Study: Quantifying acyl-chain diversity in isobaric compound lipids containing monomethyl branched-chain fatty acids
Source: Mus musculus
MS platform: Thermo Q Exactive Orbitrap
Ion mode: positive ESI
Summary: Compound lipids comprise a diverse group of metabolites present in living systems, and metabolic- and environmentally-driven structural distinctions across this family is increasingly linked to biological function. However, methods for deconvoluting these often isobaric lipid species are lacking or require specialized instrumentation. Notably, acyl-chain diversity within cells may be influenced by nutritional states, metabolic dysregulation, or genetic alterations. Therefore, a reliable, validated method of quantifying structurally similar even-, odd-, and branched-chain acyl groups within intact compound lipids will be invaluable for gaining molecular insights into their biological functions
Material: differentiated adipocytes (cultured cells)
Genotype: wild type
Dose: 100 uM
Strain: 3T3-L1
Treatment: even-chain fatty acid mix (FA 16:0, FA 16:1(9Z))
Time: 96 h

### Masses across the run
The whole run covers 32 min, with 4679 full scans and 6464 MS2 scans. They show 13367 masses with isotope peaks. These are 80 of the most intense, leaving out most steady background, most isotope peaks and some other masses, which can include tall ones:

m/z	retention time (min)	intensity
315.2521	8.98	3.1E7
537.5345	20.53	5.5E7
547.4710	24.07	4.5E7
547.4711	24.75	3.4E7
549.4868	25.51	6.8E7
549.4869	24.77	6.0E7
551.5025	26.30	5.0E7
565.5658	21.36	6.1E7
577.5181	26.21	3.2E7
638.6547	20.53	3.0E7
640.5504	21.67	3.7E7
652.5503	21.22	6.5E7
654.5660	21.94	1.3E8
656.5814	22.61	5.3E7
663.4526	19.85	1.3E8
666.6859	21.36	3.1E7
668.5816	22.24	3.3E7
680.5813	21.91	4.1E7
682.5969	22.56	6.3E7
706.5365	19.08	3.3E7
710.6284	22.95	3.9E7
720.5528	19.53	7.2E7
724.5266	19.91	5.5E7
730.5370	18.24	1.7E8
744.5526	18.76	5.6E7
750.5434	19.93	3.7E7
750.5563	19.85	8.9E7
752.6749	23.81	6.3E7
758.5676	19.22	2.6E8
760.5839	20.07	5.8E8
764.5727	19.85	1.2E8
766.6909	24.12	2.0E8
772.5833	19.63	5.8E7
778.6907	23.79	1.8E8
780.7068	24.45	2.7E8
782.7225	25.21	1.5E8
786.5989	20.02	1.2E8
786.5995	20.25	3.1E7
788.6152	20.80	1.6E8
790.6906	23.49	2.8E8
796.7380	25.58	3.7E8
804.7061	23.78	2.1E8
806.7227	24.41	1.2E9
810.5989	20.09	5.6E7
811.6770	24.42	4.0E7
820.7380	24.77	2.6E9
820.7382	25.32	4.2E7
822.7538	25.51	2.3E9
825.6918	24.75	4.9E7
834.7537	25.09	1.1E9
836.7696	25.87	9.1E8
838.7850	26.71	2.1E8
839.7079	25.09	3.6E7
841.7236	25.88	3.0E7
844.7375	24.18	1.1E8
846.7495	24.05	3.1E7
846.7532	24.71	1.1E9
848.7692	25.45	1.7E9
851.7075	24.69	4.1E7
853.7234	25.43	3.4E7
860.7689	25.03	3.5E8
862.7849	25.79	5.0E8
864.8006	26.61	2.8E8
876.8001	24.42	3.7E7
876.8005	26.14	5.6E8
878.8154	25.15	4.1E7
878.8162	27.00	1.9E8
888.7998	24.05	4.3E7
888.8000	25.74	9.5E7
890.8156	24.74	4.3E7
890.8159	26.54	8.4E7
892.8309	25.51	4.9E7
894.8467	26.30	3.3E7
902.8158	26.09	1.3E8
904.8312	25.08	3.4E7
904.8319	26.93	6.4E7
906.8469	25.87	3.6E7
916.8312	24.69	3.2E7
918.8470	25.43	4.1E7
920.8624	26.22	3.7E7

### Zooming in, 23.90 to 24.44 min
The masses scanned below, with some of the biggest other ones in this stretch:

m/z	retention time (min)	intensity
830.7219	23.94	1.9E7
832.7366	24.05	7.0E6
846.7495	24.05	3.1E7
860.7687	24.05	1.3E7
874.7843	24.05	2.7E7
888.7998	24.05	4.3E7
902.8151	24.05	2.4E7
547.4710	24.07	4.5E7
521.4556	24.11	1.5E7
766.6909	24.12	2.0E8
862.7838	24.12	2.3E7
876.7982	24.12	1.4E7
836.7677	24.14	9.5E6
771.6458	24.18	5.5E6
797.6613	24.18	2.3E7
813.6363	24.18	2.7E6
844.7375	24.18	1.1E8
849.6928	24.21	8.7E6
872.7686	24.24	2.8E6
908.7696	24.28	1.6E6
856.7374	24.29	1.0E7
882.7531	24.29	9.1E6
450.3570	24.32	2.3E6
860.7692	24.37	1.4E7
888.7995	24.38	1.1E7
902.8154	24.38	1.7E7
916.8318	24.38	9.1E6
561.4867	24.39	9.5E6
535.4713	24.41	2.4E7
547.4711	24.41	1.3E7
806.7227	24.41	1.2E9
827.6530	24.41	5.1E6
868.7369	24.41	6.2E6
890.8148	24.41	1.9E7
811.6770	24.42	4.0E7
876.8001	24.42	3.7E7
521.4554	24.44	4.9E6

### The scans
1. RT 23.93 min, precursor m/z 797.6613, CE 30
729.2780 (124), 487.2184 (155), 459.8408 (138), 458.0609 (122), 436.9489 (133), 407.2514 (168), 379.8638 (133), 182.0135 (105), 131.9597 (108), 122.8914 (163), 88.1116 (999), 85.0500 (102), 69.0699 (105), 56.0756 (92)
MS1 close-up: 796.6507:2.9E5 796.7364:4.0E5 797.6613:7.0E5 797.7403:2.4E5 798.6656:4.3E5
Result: The ion is C49H90NaO6+. A better scan would help confirm this. Some main peaks are unassigned, so the spectrum may be mixed.

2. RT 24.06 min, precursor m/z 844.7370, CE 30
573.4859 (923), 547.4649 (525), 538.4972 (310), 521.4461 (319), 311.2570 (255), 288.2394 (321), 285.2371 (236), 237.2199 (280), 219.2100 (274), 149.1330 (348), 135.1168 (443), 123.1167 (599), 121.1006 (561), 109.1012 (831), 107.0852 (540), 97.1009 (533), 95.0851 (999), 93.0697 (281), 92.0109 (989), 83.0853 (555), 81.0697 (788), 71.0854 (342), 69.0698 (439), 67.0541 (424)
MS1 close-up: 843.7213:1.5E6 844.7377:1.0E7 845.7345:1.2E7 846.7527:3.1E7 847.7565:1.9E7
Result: Peaks explained: 573.4859 C37H65O4+, 95.0851 C7H11+. The ion is C53H98NO6+. Confidence 1.00. Likely class: Glycerolipids.

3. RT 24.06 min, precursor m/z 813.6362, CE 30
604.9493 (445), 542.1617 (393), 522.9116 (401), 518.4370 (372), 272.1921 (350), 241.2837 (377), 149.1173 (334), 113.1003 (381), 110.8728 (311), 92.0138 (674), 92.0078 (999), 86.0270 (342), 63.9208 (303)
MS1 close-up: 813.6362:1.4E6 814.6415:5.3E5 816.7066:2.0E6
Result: Best ion formula, uncertain: C49H90KO6+. Another ion of the same compound would help confirm this. Some main peaks are unassigned, so the spectrum may be mixed.

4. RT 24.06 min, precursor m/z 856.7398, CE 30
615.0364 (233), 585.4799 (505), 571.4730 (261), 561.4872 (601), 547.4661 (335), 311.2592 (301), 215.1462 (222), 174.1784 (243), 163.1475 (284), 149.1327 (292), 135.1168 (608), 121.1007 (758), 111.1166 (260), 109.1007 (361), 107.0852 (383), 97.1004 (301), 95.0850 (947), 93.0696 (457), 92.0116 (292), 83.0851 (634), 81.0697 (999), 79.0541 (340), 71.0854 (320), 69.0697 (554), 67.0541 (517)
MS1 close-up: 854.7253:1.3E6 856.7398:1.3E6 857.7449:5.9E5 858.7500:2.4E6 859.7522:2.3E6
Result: Fragments: 561.4872 C36H65O4+, 135.1168 C10H15+, 121.1007 C9H13+, 95.0850 C7H11+, 83.0851 C6H11+, 81.0697 C6H9+. The ion is C54H98NO6+. Confidence 1.00. Likely class: Glycerolipids.

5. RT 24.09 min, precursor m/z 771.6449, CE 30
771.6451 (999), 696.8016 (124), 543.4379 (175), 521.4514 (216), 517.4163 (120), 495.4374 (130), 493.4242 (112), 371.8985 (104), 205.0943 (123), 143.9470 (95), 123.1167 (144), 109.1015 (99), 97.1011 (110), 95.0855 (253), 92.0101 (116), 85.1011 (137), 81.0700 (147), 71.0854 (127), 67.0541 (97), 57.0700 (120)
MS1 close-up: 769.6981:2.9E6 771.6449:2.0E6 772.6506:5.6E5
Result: Best ion formula, uncertain: C47H88NaO6+.

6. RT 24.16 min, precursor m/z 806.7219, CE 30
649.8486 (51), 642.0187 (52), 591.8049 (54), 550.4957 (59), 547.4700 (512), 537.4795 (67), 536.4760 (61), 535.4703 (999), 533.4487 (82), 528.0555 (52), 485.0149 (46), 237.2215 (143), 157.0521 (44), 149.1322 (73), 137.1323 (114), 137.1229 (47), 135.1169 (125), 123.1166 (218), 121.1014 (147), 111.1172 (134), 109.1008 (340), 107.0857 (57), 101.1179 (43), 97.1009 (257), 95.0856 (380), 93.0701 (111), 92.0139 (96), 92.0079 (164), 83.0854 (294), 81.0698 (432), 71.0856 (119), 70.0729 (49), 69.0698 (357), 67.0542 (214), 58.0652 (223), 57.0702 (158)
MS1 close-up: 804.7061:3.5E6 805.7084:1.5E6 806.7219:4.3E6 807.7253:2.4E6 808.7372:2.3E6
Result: The ion is C50H96NO6+. Confidence 1.00.

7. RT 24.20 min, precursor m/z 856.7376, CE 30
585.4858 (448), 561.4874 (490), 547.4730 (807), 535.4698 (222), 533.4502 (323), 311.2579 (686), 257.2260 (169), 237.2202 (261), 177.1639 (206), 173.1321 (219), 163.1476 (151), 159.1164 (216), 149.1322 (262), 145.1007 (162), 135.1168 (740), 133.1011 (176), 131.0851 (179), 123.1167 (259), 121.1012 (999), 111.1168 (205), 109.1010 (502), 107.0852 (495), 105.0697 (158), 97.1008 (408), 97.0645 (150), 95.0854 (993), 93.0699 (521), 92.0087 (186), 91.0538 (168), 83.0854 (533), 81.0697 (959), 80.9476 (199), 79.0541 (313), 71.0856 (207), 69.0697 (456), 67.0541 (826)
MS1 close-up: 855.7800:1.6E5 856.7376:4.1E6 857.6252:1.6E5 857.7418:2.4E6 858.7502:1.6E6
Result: Peaks explained: 121.1012 C9H13+, 95.0854 C7H11+. Best ion formula, uncertain: C54H98NO6+.

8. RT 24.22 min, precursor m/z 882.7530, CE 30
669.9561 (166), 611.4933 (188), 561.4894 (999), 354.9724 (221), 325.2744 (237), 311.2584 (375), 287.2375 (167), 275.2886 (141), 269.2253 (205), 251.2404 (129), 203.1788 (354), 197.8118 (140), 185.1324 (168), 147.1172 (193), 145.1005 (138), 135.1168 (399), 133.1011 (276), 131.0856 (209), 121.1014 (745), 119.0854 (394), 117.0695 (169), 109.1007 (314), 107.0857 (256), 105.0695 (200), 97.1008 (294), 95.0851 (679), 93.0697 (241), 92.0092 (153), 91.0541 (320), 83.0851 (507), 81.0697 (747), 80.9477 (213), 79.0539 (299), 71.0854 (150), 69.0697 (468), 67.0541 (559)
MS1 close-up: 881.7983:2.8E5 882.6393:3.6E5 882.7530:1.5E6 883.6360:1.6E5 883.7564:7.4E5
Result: The ion is C56H100NO6+. Confidence 0.99. Likely class: Glycerolipids.

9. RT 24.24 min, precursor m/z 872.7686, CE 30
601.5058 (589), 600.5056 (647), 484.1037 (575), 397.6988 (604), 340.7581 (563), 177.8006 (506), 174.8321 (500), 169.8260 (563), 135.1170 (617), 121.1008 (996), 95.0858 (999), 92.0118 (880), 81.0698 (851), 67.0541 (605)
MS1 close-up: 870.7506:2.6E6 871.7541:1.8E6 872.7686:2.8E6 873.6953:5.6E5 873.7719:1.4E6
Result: Best ion formula, uncertain: C55H102NO6+.

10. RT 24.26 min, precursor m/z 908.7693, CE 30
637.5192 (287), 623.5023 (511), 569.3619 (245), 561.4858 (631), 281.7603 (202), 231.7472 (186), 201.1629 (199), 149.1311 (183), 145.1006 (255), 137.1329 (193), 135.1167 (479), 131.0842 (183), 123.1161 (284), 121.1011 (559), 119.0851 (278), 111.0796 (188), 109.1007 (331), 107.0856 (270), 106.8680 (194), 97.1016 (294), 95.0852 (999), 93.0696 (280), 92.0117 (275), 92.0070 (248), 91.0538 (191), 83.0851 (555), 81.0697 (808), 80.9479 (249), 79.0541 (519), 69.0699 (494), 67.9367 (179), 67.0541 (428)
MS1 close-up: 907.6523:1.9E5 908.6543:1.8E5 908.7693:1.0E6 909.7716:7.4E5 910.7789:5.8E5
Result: Best ion formula, uncertain: C58H102NO6+.

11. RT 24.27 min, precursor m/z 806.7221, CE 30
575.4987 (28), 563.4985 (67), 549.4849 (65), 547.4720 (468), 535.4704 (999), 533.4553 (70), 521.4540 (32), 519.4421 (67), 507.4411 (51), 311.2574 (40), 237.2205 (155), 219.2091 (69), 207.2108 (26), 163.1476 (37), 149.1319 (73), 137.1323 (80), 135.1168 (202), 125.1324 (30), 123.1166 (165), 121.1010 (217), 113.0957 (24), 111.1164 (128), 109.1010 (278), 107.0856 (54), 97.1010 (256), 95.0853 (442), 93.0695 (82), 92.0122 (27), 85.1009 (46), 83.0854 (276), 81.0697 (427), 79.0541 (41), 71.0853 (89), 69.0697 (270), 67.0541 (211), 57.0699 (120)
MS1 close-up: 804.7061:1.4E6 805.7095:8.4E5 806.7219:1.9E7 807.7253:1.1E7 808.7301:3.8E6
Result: triacylglycerol; TG 47:2; C50H92O6; [M+NH4]+. Only the total of carbons and double bonds is known.

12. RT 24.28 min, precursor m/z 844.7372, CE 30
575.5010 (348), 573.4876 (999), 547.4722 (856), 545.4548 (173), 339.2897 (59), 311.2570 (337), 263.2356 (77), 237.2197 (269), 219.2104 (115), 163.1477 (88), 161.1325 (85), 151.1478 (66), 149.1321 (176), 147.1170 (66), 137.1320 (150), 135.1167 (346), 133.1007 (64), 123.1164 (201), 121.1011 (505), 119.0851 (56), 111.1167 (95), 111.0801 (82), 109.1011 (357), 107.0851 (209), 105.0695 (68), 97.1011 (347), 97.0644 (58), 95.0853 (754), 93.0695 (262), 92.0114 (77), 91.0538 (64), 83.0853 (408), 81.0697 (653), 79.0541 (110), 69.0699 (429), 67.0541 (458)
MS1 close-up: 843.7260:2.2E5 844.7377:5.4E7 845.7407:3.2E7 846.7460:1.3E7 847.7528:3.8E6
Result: Level 3: TG 50:4 | C53H94O6 | [M+NH4]+.

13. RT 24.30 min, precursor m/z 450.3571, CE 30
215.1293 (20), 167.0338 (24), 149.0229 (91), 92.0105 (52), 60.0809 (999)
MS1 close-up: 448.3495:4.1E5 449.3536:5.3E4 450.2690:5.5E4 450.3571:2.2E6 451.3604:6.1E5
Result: Assigned product ions: 149.0229 C8H5O3+, 60.0809 C3H10N+. The ion is C27H48NO4+. Confidence 0.97.

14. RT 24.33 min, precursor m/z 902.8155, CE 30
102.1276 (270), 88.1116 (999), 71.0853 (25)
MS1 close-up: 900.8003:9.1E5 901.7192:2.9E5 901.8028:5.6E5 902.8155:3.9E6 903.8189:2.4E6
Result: The ion is C57H108NO6+. Confidence 0.98. Likely class: Glycerolipids.

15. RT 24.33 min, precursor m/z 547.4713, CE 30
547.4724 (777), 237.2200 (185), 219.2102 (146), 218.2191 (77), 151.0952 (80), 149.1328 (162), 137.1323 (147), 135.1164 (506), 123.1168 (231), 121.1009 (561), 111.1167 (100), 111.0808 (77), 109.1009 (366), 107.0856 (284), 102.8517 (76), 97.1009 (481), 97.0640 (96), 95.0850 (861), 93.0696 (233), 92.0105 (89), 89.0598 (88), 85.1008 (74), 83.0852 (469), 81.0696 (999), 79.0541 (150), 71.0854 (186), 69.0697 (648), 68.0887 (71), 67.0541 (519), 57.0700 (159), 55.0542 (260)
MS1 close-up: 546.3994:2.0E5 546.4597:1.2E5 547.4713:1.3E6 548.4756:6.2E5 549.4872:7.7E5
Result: Comes out with scan 11, which has this ion among its fragments, so it may be a piece broken off in the ion source. Without that clue: The ion is C35H63O4+. Confidence 0.99. Likely class: Glycerolipids.

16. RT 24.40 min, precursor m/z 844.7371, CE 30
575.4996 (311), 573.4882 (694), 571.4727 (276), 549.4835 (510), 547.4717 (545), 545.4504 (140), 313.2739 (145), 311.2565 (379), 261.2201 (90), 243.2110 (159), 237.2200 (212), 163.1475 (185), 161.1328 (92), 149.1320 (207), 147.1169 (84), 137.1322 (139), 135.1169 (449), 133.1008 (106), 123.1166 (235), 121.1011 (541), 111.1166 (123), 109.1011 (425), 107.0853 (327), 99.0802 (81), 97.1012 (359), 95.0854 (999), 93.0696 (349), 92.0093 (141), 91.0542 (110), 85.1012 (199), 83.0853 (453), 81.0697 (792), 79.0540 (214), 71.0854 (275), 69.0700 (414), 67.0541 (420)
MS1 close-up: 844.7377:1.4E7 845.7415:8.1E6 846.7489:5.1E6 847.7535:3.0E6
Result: Level 3: TG 50:4 | C53H94O6 | [M+NH4]+.

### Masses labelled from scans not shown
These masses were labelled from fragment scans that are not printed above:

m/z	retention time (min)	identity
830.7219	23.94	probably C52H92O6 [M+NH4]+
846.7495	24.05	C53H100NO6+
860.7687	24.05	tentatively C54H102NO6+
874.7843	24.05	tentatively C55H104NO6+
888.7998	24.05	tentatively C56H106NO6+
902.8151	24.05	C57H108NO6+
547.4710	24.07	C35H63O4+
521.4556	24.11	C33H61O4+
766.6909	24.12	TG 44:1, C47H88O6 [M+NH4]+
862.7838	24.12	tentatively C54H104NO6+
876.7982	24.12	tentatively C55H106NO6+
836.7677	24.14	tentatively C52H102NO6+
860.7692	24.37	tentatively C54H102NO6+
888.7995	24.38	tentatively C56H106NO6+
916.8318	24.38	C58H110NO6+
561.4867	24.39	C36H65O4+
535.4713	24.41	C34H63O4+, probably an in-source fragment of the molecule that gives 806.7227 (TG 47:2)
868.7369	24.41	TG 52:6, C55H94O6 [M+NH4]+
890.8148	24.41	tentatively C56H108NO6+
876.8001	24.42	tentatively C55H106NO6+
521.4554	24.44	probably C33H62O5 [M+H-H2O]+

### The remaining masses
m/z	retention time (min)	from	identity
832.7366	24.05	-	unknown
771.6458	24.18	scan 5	tentatively C47H88NaO6+
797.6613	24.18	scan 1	probably C49H90NaO6+ (the spectrum may be mixed)
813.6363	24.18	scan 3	tentatively C49H90KO6+ (the spectrum may be mixed)
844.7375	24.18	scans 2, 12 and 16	TG 50:4, C53H94O6 [M+NH4]+
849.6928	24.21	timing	probably [M+Na]+ of the molecule that gives 844.7375 (TG 50:4)
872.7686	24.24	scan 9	tentatively C55H102NO6+
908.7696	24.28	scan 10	tentatively C58H102NO6+
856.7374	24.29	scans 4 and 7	C54H98NO6+
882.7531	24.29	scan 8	C56H100NO6+
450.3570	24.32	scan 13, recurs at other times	C27H48NO4+ (perhaps background, or a peak's tail)
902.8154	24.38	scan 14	C57H108NO6+
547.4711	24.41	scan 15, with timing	C35H63O4+, probably an in-source fragment of the molecule that gives 806.7227 (TG 47:2)
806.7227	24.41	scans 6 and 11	TG 47:2, C50H92O6 [M+NH4]+
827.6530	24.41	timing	probably [M+K]+ of the molecule that gives 806.7227 (TG 47:2)
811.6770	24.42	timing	probably [M+Na]+ of the molecule that gives 806.7227 (TG 47:2)

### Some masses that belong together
- At 24.18 min, 2 masses probably come from one molecule, TG 50:4 (C53H94O6): 844.7375 [M+NH4]+ and 849.6928 [M+Na]+.
- At 24.41 min, 5 masses probably come from one molecule, TG 47:2 (C50H92O6): 806.7227 [M+NH4]+, 811.6770 [M+Na]+, 827.6530 [M+K]+, 535.4713 fragment and 547.4711 fragment.